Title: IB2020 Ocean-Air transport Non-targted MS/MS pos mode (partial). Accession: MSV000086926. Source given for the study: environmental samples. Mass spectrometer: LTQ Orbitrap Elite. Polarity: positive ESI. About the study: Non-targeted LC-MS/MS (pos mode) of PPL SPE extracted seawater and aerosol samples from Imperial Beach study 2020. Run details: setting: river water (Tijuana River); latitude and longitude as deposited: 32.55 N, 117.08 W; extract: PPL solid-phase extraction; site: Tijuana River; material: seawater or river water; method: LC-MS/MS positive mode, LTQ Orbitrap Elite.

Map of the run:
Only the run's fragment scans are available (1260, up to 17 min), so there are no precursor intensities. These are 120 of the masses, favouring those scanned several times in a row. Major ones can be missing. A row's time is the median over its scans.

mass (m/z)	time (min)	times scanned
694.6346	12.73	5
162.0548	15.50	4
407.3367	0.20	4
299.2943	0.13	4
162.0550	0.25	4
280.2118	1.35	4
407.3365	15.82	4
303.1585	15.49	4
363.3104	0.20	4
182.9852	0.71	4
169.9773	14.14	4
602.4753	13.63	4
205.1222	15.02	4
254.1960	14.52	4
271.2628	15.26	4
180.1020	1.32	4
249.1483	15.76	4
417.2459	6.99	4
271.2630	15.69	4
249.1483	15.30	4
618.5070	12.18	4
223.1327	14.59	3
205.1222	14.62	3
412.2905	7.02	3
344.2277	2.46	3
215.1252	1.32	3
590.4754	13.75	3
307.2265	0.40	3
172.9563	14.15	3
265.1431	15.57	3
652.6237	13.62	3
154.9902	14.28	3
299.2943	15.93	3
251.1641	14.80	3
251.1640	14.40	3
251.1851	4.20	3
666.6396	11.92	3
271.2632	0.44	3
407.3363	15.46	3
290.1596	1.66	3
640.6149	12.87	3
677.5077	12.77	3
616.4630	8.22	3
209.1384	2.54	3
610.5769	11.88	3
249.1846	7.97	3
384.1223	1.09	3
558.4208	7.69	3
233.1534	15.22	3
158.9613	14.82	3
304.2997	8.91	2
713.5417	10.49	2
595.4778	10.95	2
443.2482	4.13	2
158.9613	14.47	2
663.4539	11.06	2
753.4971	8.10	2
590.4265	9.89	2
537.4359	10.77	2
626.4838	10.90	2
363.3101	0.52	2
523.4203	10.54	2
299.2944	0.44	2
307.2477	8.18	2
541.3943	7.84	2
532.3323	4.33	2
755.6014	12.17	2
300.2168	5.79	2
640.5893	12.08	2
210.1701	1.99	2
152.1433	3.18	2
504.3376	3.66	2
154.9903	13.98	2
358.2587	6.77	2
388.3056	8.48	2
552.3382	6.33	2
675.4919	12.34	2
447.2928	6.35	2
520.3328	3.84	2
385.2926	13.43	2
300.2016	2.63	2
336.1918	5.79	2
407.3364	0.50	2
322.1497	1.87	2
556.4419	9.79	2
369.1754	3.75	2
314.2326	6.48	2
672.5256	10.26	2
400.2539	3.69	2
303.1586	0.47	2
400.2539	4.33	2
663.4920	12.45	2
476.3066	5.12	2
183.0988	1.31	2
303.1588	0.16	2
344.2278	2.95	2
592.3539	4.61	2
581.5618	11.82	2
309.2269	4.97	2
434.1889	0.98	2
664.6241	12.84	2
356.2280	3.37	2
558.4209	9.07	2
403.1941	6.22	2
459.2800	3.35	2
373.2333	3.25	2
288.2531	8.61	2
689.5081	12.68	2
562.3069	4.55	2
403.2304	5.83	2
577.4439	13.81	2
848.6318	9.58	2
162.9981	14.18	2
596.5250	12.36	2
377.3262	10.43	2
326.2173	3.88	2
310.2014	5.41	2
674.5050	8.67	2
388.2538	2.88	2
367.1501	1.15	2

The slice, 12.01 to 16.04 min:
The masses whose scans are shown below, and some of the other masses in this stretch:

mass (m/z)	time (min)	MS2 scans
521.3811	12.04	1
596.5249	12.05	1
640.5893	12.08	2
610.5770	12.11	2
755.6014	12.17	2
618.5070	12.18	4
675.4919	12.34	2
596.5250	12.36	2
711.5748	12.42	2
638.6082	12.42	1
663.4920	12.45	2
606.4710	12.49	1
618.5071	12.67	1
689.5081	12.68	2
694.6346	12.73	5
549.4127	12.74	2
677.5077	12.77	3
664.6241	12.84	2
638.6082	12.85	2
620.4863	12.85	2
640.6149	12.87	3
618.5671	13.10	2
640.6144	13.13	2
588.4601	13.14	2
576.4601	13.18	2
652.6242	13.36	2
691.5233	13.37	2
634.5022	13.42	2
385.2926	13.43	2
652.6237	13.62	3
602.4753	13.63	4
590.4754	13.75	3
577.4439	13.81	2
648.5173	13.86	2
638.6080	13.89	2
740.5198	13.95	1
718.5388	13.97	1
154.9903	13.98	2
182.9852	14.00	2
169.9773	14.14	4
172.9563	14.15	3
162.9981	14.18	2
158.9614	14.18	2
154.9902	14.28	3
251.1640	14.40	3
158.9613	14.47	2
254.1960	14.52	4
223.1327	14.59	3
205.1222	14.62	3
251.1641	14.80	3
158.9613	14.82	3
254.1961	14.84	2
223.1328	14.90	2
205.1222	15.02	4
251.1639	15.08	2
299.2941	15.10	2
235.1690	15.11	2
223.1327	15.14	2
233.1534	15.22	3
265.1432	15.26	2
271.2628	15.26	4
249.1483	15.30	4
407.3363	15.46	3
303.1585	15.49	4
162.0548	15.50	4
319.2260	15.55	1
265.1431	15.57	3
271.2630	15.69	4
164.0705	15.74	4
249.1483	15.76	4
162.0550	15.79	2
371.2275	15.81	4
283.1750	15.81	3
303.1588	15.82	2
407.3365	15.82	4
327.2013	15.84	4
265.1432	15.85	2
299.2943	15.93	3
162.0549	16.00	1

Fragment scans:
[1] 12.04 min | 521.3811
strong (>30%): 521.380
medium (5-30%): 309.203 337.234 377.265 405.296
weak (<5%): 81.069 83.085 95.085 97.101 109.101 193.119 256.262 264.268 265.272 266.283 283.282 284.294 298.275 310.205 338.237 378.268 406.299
C29H54NaO6+; most likely C29H54O6 as [M+Na]+. No structure assigned. Estimated probability 0.82.
Fragment ions:
- 81.069 C6H9+
- 95.085 C7H11+
- 97.101 C7H13+
- 109.101 C8H13+
- 193.119 C10H18NaO2+
- 309.203 C16H30NaO4+
- 337.234 C18H34NaO4+
- 377.265 C21H38NaO4+
- 405.296 C23H42NaO4+
- 521.380 C29H54NaO6+ precursor

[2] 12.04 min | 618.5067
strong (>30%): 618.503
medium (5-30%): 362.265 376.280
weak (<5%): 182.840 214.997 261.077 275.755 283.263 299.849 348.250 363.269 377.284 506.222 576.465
C36H69NNaO5+; most likely C36H69NO5 as [M+Na]+. No structure assigned. Estimated probability 0.89. Likely class: Carboxylic acids and derivatives.
Ranked candidates for C36H69NO5 [M+Na]+:
- 0.19 2-(3-hexadecanoyloxyoctadecanoylamino)acetic acid, CCCCCCCCCCCCCCCC(=O)OC(CCCCCCCCCCCCCCC)CC(=O)NCC(=O)O
- 0.81 something else
Fragment ions:
- 348.250 C19H35NNaO3+
- 362.265 C20H37NNaO3+
- 376.280 C21H39NNaO3+
- 618.503 C36H69NNaO5+ precursor

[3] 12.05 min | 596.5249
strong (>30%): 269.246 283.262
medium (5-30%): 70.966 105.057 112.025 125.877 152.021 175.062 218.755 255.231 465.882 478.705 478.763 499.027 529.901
Ion formula probably C36H70NO5+.

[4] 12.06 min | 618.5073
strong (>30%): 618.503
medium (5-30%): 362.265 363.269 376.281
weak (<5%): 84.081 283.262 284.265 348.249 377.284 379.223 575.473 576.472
C36H69NNaO5+; most likely C36H69NO5 as [M+Na]+. No structure assigned. Estimated probability 0.88. Likely class: Carboxylic acids and derivatives.
Ranked candidates for C36H69NO5 [M+Na]+:
- 0.19 2-(3-hexadecanoyloxyoctadecanoylamino)acetic acid, CCCCCCCCCCCCCCCC(=O)OC(CCCCCCCCCCCCCCC)CC(=O)NCC(=O)O
- 0.81 something else
Fragment ions:
- 84.081 C5H10N+
- 283.262 C18H35O2+
- 348.249 C19H35NNaO3+
- 362.265 C20H37NNaO3+
- 376.281 C21H39NNaO3+
- 618.503 C36H69NNaO5+ precursor

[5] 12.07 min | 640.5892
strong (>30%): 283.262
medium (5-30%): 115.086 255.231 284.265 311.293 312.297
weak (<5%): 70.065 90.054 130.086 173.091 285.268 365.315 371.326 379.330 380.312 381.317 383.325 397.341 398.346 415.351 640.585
Ion formula probably C39H78NO5+.
Fragment ions:
- 255.231 C16H31O2+
- 283.262 C18H35O2+
- 311.293 C20H39O2+
- 640.585 C39H78NO5+ precursor

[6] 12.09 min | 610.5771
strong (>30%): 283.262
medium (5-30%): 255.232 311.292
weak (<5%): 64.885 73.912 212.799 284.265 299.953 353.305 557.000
Ion formula probably C38H76NO4+. Estimated probability 0.82.
Ranked candidates for C38H76NO4 [M]+:
- 0.36 bis(2-hexadecanoyloxyethyl)-dimethylazanium, CCCCCCCCCCCCCCCC(=O)OCC[N+](C)(C)CCOC(=O)CCCCCCCCCCCCCCC
- 0.64 something else
Fragment ions:
- 283.262 C18H35O2+

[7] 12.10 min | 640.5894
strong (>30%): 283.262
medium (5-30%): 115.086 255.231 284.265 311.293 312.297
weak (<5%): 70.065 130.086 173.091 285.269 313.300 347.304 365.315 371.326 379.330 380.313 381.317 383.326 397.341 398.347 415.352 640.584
Ion formula probably C39H78NO5+.
Fragment ions:
- 255.231 C16H31O2+
- 283.262 C18H35O2+
- 311.293 C20H39O2+
- 640.584 C39H78NO5+ precursor

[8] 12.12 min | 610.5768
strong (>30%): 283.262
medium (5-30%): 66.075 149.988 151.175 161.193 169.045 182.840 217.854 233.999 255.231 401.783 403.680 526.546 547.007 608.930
Ion formula probably C38H76NO4+.

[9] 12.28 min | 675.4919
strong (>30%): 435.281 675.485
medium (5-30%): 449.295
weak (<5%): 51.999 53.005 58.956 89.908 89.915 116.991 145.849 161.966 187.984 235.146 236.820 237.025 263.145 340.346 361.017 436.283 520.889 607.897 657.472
[M+Na]+ of C37H68N2O7; a weak lead is CC(C)CCCCCCCC=CCCC(=O)OC(CCCCCCCCCCCC(C)C)CC(=O)NCC(=O)NC(CO)C(=O)O or something close to it. This scan alone may not settle the call. Estimated probability 0.51.
Ranked candidates for C37H68N2O7 [M+Na]+:
- 0.37 CC(C)CCCCCCCC=CCCC(=O)OC(CCCCCCCCCCCC(C)C)CC(=O)NCC(=O)NC(CO)C(=O)O
- 0.09 CCCCCC=CCCCCCCCC(=O)OC(CCCCCCCC)CCCCCCCC(=O)NCC(=O)NC(CO)C(=O)O
- 0.04 CCCCCC=CCCCCCCCC(=O)OC(CCCCCCC)CCCCCCCCC(=O)NCC(=O)NC(CO)C(=O)O (in silico)
- 0.50 something else
Fragment ions:
- 435.281 C22H40N2NaO5+
- 449.295 C23H42N2NaO5+
- 675.485 C37H68N2NaO7+ precursor

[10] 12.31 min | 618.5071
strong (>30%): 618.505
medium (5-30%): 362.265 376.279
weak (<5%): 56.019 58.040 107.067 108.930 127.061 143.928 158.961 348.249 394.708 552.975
C36H69NNaO5+; most likely C36H69NO5 as [M+Na]+. No structure assigned. Estimated probability 0.84. Likely class: Carboxylic acids and derivatives. This scan alone may not settle the call.
Ranked candidates for C36H69NO5 [M+Na]+:
- 0.15 2-(3-hexadecanoyloxyoctadecanoylamino)acetic acid, CCCCCCCCCCCCCCCC(=O)OC(CCCCCCCCCCCCCCC)CC(=O)NCC(=O)O
- 0.85 something else
Fragment ions:
- 348.249 C19H35NNaO3+
- 362.265 C20H37NNaO3+
- 376.279 C21H39NNaO3+
- 618.505 C36H69NNaO5+ precursor

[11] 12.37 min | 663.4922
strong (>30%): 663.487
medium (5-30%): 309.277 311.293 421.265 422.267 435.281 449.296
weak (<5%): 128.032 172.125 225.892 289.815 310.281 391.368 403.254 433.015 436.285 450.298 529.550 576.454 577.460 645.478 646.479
[M+Na]+ of C36H68N2O7; a weak lead is Topostin D (D640), CCCCCCCCCCCCCC(CC(=O)NCC(=O)NC(CO)C(=O)O)OC(=O)CCCCCCCCCCCC(C)C or something close to it. Estimated probability 0.52. Likely class: Carboxylic acids and derivatives.
Fragment ions:
- 309.277 C20H37O2+
- 311.293 C20H39O2+
- 421.265 C21H38N2NaO5+
- 435.281 C22H40N2NaO5+
- 449.296 C23H42N2NaO5+
- 645.478 C36H66N2NaO6+ (H2O lost)
- 663.487 C36H68N2NaO7+ precursor

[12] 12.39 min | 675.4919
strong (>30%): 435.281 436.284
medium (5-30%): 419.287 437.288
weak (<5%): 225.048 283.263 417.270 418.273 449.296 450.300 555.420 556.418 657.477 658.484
C37H68N2NaO7+; most likely C37H68N2O7 as [M+Na]+. No structure assigned. Estimated probability 0.84. Likely class: Carboxylic acids and derivatives.
Ranked candidates for C37H68N2O7 [M+Na]+:
- 0.42 CC(C)CCCCCCCC=CCCC(=O)OC(CCCCCCCCCCCC(C)C)CC(=O)NCC(=O)NC(CO)C(=O)O
- 0.06 CCCCCC=CCCCCCCCC(=O)OC(CCCCCCCC)CCCCCCCC(=O)NCC(=O)NC(CO)C(=O)O
- 0.05 COC(=O)C(CO)NC(=O)CNC(=O)CC(CCCCCCCCCCC(C)C)OC(=O)CCC=CCCCCCCCC(C)C (in silico)
- 0.47 something else
Fragment ions:
- 419.287 C22H40N2NaO4+
- 435.281 C22H40N2NaO5+
- 449.296 C23H42N2NaO5+

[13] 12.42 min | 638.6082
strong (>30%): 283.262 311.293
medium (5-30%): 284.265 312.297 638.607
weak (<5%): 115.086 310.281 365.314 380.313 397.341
Ion formula probably C40H80NO4+. Estimated probability 0.85.
Fragment ions:
- 283.262 C18H35O2+
- 311.293 C20H39O2+
- 638.607 C40H80NO4+ precursor

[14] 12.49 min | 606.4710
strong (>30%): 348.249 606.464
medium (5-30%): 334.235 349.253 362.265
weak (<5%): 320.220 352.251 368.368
Ion formula probably C34H65NNaO6+. Estimated probability 0.66.
Fragment ions:
- 348.249 C19H35NNaO3+
- 362.265 C20H37NNaO3+
- 606.464 C34H65NNaO6+ precursor

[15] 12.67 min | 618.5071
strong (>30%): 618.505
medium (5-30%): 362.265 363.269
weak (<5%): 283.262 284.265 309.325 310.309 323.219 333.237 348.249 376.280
C36H69NNaO5+; most likely C36H69NO5 as [M+Na]+. No structure assigned. Estimated probability 0.89. Likely class: Carboxylic acids and derivatives.
Ranked candidates for C36H69NO5 [M+Na]+:
- 0.19 2-(3-hexadecanoyloxyoctadecanoylamino)acetic acid, CCCCCCCCCCCCCCCC(=O)OC(CCCCCCCCCCCCCCC)CC(=O)NCC(=O)O
- 0.81 something else
Fragment ions:
- 348.249 C19H35NNaO3+
- 362.265 C20H37NNaO3+
- 376.280 C21H39NNaO3+
- 618.505 C36H69NNaO5+ precursor

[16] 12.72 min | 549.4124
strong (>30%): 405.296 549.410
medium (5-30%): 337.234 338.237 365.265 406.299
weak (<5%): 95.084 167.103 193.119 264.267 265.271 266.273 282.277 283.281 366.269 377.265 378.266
Ion formula probably C31H58NaO6+.
Fragment ions:
- 337.234 C18H34NaO4+
- 365.265 C20H38NaO4+
- 377.265 C21H38NaO4+
- 405.296 C23H42NaO4+
- 549.410 C31H58NaO6+ precursor

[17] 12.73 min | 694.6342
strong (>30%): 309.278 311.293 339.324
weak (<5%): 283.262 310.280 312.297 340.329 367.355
Ion formula probably C43H84NO5+. Estimated probability 0.77.
Fragment ions:
- 309.278 C20H37O2+
- 311.293 C20H39O2+
- 339.324 C22H43O2+

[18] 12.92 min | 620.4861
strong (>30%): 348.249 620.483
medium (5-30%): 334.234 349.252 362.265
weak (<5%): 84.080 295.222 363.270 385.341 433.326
Tentative formulas, best first: C35H67NNaO6+, score 0.09. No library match.

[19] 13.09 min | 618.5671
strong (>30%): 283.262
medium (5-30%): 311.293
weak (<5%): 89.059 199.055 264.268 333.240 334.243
Tentative formulas, best first: C36H76NO6+, score 0.88. Top candidate: [M+NH4]+ of C36H72O6. Assuming C36H76NO6+: assigned product ions: 311.293 C20H39O2+, 283.262 C18H35O2+. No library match.

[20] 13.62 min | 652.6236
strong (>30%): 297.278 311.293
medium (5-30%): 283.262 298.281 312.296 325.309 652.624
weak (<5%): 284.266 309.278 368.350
Ion formula probably C41H82NO4+. Estimated probability 0.81.
Fragment ions:
- 283.262 C18H35O2+
- 297.278 C19H37O2+
- 311.293 C20H39O2+
- 325.309 C21H41O2+
- 652.624 C41H82NO4+ precursor

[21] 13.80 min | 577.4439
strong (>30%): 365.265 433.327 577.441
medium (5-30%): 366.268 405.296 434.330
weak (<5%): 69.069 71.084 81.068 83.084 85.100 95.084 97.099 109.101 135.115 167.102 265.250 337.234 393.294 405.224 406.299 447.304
C33H62NaO6+; most likely C33H62O6 as [M+Na]+. No structure assigned. Estimated probability 0.75. Likely class: Glycerolipids.
Fragment ions:
- 109.101 C8H13+
- 337.234 C18H34NaO4+
- 365.265 C20H38NaO4+
- 405.296 C23H42NaO4+
- 433.327 C25H46NaO4+
- 577.441 C33H62NaO6+ precursor

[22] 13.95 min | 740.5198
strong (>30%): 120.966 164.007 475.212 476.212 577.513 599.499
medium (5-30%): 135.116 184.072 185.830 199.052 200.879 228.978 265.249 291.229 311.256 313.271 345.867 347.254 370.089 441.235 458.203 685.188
Ion formula probably C39H76NNaO8P+. Estimated probability 0.89. Likely class: Glycerophospholipids.
Fragment ions:
- 135.116 C10H15+
- 164.007 C2H8NNaO4P+
- 265.249 C16H34NaO+
- 311.256 C19H35O3+
- 313.271 C19H37O3+
- 347.254 C20H36NaO3+
- 441.235 C21H39NaO6P+
- 577.513 C35H70NaO4+
- 599.499 C37H68NaO4+

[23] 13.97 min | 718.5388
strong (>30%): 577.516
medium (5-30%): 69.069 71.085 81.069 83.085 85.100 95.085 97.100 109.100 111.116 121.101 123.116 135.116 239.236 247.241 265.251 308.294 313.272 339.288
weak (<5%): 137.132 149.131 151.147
PE 34:1, C39H76NO8P, [M+H]+; phosphatidylethanolamine by its class-specific fragments.
Fragment ions:
- 69.069 C5H9+
- 71.085 C5H11+
- 81.069 C6H9+
- 83.085 C6H11+
- 85.100 C6H13+
- 95.085 C7H11+
- 97.100 C7H13+
- 109.100 C8H13+
- 111.116 C8H15+
- 121.101 C9H13+
- 123.116 C9H15+
- 135.116 C10H15+
- 137.132 C10H17+
- 149.131 C11H17+
- 239.236 C16H31O+
- 247.241 C18H31+
- 265.251 C18H33O+
- 308.294 C20H38NO+
- 313.272 C19H37O3+
- 339.288 C21H39O3+
- 577.516 C37H69O4+

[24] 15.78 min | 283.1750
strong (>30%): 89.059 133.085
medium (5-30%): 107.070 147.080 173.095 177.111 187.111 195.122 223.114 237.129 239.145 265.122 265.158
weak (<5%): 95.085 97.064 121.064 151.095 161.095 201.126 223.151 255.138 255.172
Tentative formulas, best first: C12H27O7+, score 0.76. Top candidate: [M+H]+ of C12H26O7. Assuming C12H27O7+: peaks explained: 195.122 C8H19O5+, 177.111 C8H17O4+, 151.095 C6H15O4+, 147.080 C10H11O+, 133.085 C6H13O3+, 121.064 C8H9O+, 107.070 C4H11O3+, 97.064 C6H9O+, 95.085 C7H11+, 89.059 C4H9O2+. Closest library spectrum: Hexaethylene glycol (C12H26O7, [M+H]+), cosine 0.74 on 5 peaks; too weak to name it.

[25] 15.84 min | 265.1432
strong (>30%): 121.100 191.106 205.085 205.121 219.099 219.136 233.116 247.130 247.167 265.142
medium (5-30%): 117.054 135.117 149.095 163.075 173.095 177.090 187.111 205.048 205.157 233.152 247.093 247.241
Composition C15H21O4+; not identified further. Estimated probability 0.99.
Fragment ions:
- 117.054 C5H9O3+
- 121.100 C9H13+
- 135.117 C10H15+
- 149.095 C10H13O+
- 163.075 C10H11O2+
- 173.095 C12H13O+ (C3H8O3 lost)
- 177.090 C11H13O2+ (C4H8O2 lost)
- 187.111 C13H15O+ (C2H6O3 lost)
- 191.106 C12H15O2+ (C3H6O2 lost)
- 205.085 C12H13O3+ (C3H8O lost)
- 205.121 C13H17O2+ (C2H4O2 lost)
- 219.136 C14H19O2+ (CH2O2 lost)
- 233.116 C14H17O3+ (CH4O lost)
- 265.142 C15H21O4+ precursor

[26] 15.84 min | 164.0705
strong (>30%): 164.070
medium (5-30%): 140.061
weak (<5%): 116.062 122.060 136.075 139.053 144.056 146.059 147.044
Ion formula probably C9H10NO2+.

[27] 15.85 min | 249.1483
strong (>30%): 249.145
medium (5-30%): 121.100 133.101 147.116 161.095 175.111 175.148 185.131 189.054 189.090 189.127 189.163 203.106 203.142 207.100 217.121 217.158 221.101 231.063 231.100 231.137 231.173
Neutral losses: H2O to 231.137, CH4O to 217.121, C2H6O to 203.106, C2H4O2 to 189.127. Small ions: 147.116 C11H15+, 133.101 C10H13+, 121.100 C9H13+. No formula scored well. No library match.

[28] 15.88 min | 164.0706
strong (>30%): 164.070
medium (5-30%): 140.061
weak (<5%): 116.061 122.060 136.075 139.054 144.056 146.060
Ion formula probably C9H10NO2+.

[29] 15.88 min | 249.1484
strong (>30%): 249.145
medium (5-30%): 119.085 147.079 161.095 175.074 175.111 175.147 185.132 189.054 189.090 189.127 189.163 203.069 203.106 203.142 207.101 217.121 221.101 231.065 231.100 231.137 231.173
Neutral losses: H2O to 231.137, CH4O to 217.121, C2H6O to 203.106, C2H4O2 to 189.127. Small ions: 119.085 C9H11+. No formula scored well. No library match.

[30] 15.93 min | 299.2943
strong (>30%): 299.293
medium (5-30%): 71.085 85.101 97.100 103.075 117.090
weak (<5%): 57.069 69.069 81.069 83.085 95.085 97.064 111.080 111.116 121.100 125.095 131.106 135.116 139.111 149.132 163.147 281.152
[M+H]+ of C19H38O2; a weak lead is Methyl stearate, CCCCCCCCCCCCCCCCCC(=O)OC or something close to it. Estimated probability 0.51. Likely class: Fatty Acyls.
Ranked candidates for C19H38O2 [M+H]+:
- 0.43 Methyl stearate, CCCCCCCCCCCCCCCCCC(=O)OC
- 0.57 something else
Fragment ions:
- 57.069 C4H9+
- 69.069 C5H9+
- 71.085 C5H11+
- 81.069 C6H9+
- 83.085 C6H11+
- 85.101 C6H13+
- 95.085 C7H11+
- 97.064 C6H9O+
- 97.100 C7H13+
- 103.075 C5H11O2+
- 111.080 C7H11O+
- 111.116 C8H15+
- 117.090 C6H13O2+
- 121.100 C9H13+
- 125.095 C8H13O+
- 131.106 C7H15O2+
- 135.116 C10H15+
- 139.111 C9H15O+
- 149.132 C11H17+
- 163.147 C12H19+
- 299.293 C19H39O2+ precursor

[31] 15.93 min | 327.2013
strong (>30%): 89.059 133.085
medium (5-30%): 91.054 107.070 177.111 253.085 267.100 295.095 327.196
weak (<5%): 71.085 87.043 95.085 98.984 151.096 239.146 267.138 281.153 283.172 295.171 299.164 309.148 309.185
Likely heptaethylene glycol, OCCOCCOCCOCCOCCOCCOCCO or a close isomer (C14H30O8, [M+H]+). Estimated probability 0.83.
Ranked candidates for C14H30O8 [M+H]+:
- 0.48 heptaethylene glycol, OCCOCCOCCOCCOCCOCCOCCO
- 0.52 something else
Fragment ions:
- 89.059 C4H9O2+
- 91.054 C7H7+
- 107.070 C4H11O3+
- 133.085 C6H13O3+
- 177.111 C8H17O4+
- 327.196 C14H31O8+ precursor

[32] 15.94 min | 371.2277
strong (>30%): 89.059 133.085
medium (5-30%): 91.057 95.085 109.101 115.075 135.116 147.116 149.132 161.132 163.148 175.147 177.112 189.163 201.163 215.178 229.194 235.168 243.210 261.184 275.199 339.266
Likely Octaethylene glycol, OCCOCCOCCOCCOCCOCCOCCOCCO or a close isomer (C16H34O9, [M+H]+). Estimated probability 0.85.
Ranked candidates for C16H34O9 [M+H]+:
- 0.38 Octaethylene glycol, OCCOCCOCCOCCOCCOCCOCCOCCO
- 0.62 something else
Fragment ions:
- 89.059 C4H9O2+
- 95.085 C7H11+
- 109.101 C8H13+
- 115.075 C6H11O2+
- 133.085 C6H13O3+
- 135.116 C10H15+
- 147.116 C11H15+
- 149.132 C11H17+
- 161.132 C12H17+
- 163.148 C12H19+
- 175.147 C13H19+
- 177.112 C8H17O4+
- 189.163 C14H21+
- 201.163 C15H21+
- 235.168 C15H23O2+

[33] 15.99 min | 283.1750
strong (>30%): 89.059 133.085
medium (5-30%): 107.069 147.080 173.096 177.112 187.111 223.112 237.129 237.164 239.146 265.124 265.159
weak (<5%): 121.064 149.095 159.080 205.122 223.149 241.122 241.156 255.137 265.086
Tentative formulas, best first: C12H27O7+, score 0.76. Top candidate: [M+H]+ of C12H26O7. Assuming C12H27O7+: fragments: 177.112 C8H17O4+, 149.095 C10H13O+, 147.080 C10H11O+, 133.085 C6H13O3+, 121.064 C8H9O+, 107.069 C4H11O3+, 89.059 C4H9O2+. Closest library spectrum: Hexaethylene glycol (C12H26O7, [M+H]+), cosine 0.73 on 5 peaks; too weak to name it.

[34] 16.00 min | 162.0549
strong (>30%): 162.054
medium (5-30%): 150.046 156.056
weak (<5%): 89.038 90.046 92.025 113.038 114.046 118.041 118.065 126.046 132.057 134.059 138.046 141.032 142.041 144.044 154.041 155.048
Composition C9H8NO2+; not identified further.

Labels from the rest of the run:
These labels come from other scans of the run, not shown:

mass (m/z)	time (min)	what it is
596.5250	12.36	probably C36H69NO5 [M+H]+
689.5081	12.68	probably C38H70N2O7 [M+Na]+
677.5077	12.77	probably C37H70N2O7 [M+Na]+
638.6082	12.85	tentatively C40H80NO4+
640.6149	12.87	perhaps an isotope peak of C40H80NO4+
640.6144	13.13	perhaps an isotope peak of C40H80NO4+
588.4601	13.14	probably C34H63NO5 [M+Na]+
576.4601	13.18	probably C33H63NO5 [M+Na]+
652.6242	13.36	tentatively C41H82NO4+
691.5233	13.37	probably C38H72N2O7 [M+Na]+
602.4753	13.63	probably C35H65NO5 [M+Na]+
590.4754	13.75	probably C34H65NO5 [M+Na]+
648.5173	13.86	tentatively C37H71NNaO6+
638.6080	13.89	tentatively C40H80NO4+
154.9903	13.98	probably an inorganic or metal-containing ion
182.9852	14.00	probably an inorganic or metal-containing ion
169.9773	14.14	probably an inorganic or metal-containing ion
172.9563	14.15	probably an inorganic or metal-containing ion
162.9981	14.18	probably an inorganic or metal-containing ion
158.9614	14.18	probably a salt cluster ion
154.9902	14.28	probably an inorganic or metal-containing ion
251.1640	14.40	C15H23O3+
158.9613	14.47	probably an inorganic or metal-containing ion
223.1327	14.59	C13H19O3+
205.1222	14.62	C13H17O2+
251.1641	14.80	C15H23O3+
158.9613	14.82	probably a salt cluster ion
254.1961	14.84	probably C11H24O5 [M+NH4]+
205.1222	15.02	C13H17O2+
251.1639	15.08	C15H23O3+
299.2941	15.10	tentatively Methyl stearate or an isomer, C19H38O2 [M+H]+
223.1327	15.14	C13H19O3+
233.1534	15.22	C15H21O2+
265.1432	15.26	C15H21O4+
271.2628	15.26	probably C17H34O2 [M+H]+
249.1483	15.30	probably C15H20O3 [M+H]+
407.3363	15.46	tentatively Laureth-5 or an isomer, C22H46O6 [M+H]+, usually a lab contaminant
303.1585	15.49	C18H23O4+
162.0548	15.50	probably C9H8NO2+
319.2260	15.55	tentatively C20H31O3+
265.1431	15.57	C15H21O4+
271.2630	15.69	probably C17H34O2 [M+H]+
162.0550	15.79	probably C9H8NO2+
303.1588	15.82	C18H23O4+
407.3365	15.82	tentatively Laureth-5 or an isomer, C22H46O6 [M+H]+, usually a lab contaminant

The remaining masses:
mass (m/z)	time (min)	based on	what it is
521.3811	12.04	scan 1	probably C29H54O6 [M+Na]+
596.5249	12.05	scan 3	tentatively C36H70NO5+
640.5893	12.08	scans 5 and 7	tentatively C39H78NO5+
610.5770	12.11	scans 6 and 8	tentatively C38H76NO4+
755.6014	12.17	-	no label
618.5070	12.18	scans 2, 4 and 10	probably C36H69NO5 [M+Na]+
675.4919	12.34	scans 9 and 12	tentatively CC(C)CCCCCCCC=CCCC(=O)OC(CCCCCCCCCCCC(C)C)CC(=O)NCC(=O)NC(CO)C(=O)O or an isomer, C37H68N2O7 [M+Na]+
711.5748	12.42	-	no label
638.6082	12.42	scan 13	tentatively C40H80NO4+
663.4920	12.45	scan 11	tentatively Topostin D (D640) or an isomer, C36H68N2O7 [M+Na]+
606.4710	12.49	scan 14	tentatively C34H65NNaO6+
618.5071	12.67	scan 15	probably C36H69NO5 [M+Na]+
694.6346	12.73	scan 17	tentatively C43H84NO5+
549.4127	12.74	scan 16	tentatively C31H58NaO6+
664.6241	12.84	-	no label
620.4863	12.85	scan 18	no label
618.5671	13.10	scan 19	no label
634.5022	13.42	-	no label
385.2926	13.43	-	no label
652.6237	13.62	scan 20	tentatively C41H82NO4+
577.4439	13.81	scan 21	probably C33H62O6 [M+Na]+
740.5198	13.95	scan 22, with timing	probably [M+Na]+ of the molecule that gives 718.5388 (PE 34:1)
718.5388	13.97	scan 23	PE 34:1, C39H76NO8P [M+H]+
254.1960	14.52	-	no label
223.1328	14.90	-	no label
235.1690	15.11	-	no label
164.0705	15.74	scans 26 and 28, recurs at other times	tentatively C9H10NO2+ (perhaps background, or a peak's tail)
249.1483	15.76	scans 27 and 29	no label
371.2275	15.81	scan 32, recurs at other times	likely Octaethylene glycol or an isomer, C16H34O9 [M+H]+, usually a lab contaminant (perhaps background, or a peak's tail)
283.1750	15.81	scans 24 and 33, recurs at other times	no label (perhaps background, or a peak's tail)
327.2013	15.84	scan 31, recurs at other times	likely heptaethylene glycol or an isomer, C14H30O8 [M+H]+, usually a lab contaminant (perhaps background, or a peak's tail)
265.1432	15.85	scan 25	C15H21O4+
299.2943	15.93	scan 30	tentatively Methyl stearate or an isomer, C19H38O2 [M+H]+
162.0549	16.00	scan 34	probably C9H8NO2+

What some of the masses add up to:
- At 13.97 min, 2 masses probably come from one molecule, PE 34:1 (C39H76NO8P): 718.5388 [M+H]+ and 740.5198 [M+Na]+.